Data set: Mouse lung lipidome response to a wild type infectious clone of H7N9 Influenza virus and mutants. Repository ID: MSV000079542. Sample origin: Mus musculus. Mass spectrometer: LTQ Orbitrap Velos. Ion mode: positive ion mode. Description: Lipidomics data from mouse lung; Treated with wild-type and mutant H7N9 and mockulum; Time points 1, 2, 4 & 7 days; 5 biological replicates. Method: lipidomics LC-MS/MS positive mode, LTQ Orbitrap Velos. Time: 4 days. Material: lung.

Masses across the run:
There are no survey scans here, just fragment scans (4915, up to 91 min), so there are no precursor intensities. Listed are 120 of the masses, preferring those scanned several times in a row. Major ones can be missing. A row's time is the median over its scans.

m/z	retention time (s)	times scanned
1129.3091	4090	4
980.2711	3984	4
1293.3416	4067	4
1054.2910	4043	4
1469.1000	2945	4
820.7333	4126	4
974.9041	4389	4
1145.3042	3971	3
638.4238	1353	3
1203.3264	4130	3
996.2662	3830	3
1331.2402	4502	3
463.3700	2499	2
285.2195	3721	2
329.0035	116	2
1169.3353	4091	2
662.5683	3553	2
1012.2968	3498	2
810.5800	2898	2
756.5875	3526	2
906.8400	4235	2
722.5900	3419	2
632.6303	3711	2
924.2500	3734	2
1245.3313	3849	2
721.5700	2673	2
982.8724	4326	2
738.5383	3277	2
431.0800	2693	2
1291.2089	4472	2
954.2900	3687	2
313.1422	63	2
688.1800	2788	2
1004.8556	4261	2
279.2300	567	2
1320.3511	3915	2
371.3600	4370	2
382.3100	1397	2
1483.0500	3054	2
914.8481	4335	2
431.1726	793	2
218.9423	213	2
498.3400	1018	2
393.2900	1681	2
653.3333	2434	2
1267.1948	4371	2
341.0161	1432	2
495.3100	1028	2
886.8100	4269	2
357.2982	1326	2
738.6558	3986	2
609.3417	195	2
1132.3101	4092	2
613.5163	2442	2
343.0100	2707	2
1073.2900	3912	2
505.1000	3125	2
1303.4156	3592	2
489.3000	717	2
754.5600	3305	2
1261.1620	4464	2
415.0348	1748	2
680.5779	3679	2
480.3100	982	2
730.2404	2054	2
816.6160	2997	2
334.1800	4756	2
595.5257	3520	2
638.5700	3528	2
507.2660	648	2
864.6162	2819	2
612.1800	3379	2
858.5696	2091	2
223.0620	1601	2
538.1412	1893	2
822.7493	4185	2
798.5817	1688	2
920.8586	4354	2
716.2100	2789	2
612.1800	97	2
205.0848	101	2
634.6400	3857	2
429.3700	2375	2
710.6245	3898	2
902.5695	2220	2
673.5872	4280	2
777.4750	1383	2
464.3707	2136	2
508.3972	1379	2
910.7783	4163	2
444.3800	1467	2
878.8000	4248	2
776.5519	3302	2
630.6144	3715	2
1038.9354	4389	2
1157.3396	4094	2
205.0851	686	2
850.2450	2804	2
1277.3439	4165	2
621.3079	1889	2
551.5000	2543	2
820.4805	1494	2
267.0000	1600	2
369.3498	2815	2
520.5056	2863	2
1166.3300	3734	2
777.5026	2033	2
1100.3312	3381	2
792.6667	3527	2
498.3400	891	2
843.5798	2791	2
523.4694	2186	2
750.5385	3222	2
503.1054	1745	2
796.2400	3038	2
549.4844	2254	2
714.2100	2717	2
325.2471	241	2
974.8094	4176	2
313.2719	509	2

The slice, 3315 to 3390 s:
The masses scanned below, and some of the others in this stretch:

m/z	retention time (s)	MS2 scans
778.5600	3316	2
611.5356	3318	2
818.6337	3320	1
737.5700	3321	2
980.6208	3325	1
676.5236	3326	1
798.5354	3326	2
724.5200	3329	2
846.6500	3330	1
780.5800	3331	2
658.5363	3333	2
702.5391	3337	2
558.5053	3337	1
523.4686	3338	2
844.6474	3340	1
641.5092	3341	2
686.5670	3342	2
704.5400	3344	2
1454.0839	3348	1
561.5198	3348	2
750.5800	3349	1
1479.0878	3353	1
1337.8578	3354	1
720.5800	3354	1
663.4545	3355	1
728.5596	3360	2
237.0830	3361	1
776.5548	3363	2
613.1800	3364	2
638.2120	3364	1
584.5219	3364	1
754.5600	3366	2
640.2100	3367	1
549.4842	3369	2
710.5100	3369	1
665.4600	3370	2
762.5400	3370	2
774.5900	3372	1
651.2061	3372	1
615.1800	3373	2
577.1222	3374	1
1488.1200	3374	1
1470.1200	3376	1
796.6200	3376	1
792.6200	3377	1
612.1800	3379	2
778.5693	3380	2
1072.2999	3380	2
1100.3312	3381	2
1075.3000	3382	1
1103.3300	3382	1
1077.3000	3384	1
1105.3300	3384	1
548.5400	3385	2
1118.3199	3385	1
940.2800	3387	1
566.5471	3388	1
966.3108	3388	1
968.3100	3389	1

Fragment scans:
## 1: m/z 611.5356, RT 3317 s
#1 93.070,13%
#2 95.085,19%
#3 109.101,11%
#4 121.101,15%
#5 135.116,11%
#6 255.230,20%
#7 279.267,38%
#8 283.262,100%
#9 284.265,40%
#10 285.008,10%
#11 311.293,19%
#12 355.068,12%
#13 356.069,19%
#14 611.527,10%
By mass alone: 135.116 C10H15+, 121.101 C9H13+, 109.101 C8H13+, 95.085 C7H11+, 93.070 C7H9+. No confident formula. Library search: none.

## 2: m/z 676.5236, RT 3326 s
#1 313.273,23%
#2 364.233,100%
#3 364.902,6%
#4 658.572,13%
Best ion formula, uncertain: C37H75NO7P+.

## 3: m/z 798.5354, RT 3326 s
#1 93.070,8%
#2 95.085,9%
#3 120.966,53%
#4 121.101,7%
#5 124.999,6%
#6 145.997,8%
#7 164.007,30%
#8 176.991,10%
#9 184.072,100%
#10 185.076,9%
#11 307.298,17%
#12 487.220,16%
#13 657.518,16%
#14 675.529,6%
The ion is C45H78NNaO7P+. Confidence 0.94. Class: Glycerophospholipids.
Annotated peaks: 657.518: C43H70NaO3+ (loss of C2H8NO4P); 487.220: C25H37NaO6P+; 307.298: C21H39O+; 176.991: C3H7NaO5P+; 164.007: C2H8NNaO4P+; 145.997: C2H6NNaO3P+; 121.101: C9H13+; 95.085: C7H11+; 93.070: C7H9+

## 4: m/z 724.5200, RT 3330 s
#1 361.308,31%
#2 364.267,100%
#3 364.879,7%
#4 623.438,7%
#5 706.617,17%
Best ion formula, uncertain: C41H75NO7P+.

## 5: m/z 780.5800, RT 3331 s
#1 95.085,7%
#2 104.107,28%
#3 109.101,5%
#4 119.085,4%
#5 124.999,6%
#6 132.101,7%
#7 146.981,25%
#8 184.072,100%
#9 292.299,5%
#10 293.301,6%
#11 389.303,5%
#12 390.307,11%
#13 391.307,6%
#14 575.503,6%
By mass alone: 104.107 C5H14NO+, 95.085 C7H11+. Commonly read as 104.107 (choline), though other structures fit. No confident formula. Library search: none.

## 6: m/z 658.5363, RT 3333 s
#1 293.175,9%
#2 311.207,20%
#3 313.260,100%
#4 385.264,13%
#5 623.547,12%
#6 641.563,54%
Best ion formula, uncertain: C41H72NO5+. Confidence 0.87.
Annotated peaks: 311.207: C17H29NO4+•

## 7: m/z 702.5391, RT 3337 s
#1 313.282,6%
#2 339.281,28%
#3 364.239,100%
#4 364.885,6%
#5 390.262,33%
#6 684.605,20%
Likely the lipid PE O-34:2 (C39H76NO7P, [M+H]+). A better scan would help confirm this. Confidence 0.84.

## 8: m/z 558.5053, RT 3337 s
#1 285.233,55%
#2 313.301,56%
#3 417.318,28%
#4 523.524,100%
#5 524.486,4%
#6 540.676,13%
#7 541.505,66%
Best ion formula, uncertain: C33H68NO5+. A better scan would help confirm this. Some main peaks are unassigned, so the spectrum may be mixed.

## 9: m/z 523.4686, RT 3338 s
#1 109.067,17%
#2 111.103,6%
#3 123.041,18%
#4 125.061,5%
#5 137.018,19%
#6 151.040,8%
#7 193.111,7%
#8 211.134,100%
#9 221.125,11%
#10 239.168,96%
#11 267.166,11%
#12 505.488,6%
The ion is C33H63O4+. A better scan would help confirm this.

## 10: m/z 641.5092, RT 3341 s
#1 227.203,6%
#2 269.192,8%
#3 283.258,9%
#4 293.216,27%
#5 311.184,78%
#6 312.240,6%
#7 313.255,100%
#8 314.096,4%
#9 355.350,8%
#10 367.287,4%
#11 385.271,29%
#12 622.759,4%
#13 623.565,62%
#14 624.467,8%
The ion is C41H69O5+. A better scan would help confirm this.

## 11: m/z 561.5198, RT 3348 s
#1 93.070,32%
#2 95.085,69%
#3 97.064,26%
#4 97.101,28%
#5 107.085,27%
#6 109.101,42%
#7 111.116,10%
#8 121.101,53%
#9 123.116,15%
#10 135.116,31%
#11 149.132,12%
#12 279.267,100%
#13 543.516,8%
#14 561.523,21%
Ion C37H69O3+, likely [M+H]+ of C37H68O3; structure open. Confidence 0.81.
Annotated peaks: 561.523: C37H69O3+ (precursor); 279.267: C19H35O+; 149.132: C11H17+; 135.116: C10H15+; 123.116: C9H15+; 121.101: C9H13+; 111.116: C8H15+; 109.101: C8H13+; 107.085: C8H11+; 97.101: C7H13+; 97.064: C6H9O+; 95.085: C7H11+; 93.070: C7H9+

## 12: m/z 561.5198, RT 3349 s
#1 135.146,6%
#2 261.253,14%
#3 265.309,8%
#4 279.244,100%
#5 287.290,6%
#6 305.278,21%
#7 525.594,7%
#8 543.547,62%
Best ion formula, uncertain: C37H69O3+. A better scan would help confirm this. Some main peaks are unassigned, so the spectrum may be mixed.

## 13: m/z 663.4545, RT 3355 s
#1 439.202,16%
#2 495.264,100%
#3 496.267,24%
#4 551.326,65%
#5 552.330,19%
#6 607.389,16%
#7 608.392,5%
Likely Tris(2,4-di-tert-butylphenyl)phosphate, CC(C)(C)c1ccc(OP(=O)(Oc2ccc(C(C)(C)C)cc2C(C)(C)C)Oc2ccc(C(C)(C)C)cc2C(C)(C)C)c(C(C)(C)C)c1 (C42H63O4P, [M+H]+). Confidence 0.84.
Possible structures for C42H63O4P [M+H]+ (probability): Tris(2,4-di-tert-butylphenyl)phosphate, CC(C)(C)c1ccc(OP(=O)(Oc2ccc(C(C)(C)C)cc2C(C)(C)C)Oc2ccc(C(C)(C)C)cc2C(C)(C)C)c(C(C)(C)C)c1 (84%); not listed (16%)
Annotated peaks: 607.389: C38H56O4P+ (loss of C4H8); 551.326: C34H48O4P+ (loss of C8H16); 495.264: C30H40O4P+ (loss of C12H24); 439.202: C26H32O4P+

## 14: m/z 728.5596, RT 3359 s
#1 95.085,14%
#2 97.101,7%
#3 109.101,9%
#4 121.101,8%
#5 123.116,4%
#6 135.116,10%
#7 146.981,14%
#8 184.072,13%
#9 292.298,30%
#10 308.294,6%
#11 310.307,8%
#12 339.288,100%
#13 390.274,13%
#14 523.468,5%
Best ion formula, uncertain: C41H79NO7P+. Confidence 0.64. Class: Glycerophospholipids.
Annotated peaks: 523.468: C33H63O4+; 390.274: C20H41NO4P+; 339.288: C21H39O3+; 308.294: C20H38NO+; 292.298: C20H38N+; 184.072: C5H15NO4P+; 135.116: C10H15+; 123.116: C9H15+; 121.101: C9H13+; 109.101: C8H13+; 97.101: C7H13+; 95.085: C7H11+

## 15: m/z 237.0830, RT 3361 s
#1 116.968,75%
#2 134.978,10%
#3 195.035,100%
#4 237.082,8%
Reads as inorganic or metal-containing ion. Confidence 0.93.

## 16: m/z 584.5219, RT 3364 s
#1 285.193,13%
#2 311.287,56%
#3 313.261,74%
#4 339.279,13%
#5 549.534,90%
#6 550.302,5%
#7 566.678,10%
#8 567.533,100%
Best ion formula, uncertain: C35H70NO5+. A better scan would help confirm this. Some main peaks are unassigned, so the spectrum may be mixed.

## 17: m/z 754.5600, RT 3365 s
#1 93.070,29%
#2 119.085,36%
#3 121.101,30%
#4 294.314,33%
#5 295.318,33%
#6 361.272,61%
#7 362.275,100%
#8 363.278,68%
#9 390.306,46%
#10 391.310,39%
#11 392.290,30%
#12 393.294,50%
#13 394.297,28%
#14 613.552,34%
By mass alone: 121.101 C9H13+, 119.085 C9H11+, 93.070 C7H9+. No confident formula. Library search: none.

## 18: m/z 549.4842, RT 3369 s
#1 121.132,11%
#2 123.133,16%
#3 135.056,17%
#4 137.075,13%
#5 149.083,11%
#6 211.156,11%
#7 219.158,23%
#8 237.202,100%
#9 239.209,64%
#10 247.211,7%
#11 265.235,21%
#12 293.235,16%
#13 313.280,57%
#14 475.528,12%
The ion is C35H65O4+. A better scan would help confirm this.

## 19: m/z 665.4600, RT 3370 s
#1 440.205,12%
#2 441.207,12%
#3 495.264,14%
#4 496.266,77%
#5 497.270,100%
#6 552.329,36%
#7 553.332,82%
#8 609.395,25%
Candidate ion formulas, none certain: C38H65O9+ 0.21. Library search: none.

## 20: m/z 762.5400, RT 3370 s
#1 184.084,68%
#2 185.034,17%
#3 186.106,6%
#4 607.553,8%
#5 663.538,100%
Best ion formula, uncertain: C44H77NO7P+. A better scan would help confirm this.

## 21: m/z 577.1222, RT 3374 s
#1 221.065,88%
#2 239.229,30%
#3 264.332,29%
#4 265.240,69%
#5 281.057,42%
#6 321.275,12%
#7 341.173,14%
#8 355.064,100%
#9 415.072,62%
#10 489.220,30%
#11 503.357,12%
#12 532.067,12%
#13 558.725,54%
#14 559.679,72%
Mass differences fit C2H7N to 532.067, C6H10O5 to 415.072. No confident formula. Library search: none.

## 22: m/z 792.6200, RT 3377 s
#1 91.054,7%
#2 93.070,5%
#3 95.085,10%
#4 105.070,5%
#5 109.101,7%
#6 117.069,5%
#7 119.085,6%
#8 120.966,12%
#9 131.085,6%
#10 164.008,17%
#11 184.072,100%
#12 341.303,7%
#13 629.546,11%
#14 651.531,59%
By mass alone: 131.085 C10H11+, 119.085 C9H11+, 109.101 C8H13+, 95.085 C7H11+, 93.070 C7H9+, 91.054 C7H7+. No confident formula. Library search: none.

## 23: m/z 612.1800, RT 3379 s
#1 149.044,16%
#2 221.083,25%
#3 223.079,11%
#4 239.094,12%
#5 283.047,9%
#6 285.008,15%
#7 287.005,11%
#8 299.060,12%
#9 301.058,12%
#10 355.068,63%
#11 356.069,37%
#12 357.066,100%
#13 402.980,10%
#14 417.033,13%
Reads as siloxane background ion. A better scan would help confirm this. Confidence 0.93.

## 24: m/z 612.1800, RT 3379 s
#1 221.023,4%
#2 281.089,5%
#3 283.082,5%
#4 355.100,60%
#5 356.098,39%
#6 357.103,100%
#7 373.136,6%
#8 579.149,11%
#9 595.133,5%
Reads as siloxane background ion. A better scan would help confirm this. Confidence 0.93.

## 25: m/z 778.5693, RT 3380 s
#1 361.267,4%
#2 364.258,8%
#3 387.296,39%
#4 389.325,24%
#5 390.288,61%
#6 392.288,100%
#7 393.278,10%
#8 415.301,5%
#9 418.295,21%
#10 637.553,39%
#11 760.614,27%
Best ion formula, uncertain: C45H81NO7P+.

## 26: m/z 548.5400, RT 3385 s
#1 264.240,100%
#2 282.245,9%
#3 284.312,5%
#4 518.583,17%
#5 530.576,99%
The ion is C36H70NO2+. A better scan would help confirm this. Some main peaks are unassigned, so the spectrum may be mixed.

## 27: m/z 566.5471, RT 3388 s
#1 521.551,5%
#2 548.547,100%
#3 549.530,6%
The ion is C36H72NO3+. Some main peaks are unassigned, so the spectrum may be mixed.

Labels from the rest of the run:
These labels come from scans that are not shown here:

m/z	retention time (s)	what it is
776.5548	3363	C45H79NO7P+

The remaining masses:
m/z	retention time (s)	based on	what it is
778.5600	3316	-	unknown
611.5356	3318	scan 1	unknown
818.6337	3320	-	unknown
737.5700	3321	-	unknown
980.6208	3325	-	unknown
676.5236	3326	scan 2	tentatively C37H75NO7P+
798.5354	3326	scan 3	C45H78NNaO7P+
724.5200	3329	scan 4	tentatively C41H75NO7P+
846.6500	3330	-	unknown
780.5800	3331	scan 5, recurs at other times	unknown (perhaps background, or a peak's tail)
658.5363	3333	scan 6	tentatively C41H72NO5+
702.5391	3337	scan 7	likely PE O-34:2, C39H76NO7P [M+H]+
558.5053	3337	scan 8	tentatively C33H68NO5+ (the spectrum may be mixed)
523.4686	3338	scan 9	probably C33H63O4+
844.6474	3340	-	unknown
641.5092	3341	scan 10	probably C41H69O5+
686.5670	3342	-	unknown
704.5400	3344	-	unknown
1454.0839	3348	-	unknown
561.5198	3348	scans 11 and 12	probably C37H68O3 [M+H]+
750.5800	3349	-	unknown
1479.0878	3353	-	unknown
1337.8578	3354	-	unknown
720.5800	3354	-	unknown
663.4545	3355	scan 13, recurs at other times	likely Tris(2,4-di-tert-butylphenyl)phosphate, C42H63O4P [M+H]+, usually a lab contaminant (perhaps background, or a peak's tail)
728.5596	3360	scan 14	tentatively C41H79NO7P+
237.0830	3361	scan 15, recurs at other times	probably an inorganic or metal-containing ion (perhaps background, or a peak's tail)
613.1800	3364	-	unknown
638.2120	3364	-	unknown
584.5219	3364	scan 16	tentatively C35H70NO5+ (the spectrum may be mixed)
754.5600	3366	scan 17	unknown
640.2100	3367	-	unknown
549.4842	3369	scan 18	probably C35H65O4+
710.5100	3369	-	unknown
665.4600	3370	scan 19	unknown
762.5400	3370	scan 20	tentatively C44H77NO7P+
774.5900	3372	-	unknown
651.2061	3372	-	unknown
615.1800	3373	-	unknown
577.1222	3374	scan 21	unknown
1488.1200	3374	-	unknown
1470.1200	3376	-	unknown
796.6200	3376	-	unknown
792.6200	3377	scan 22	unknown
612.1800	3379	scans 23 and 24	probably a siloxane background ion
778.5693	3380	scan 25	tentatively C45H81NO7P+
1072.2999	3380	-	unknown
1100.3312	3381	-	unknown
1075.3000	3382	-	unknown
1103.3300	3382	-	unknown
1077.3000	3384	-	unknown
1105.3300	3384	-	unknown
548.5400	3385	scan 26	probably C36H70NO2+ (the spectrum may be mixed)
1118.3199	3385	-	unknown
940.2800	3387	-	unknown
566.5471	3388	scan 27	probably C36H72NO3+ (the spectrum may be mixed)
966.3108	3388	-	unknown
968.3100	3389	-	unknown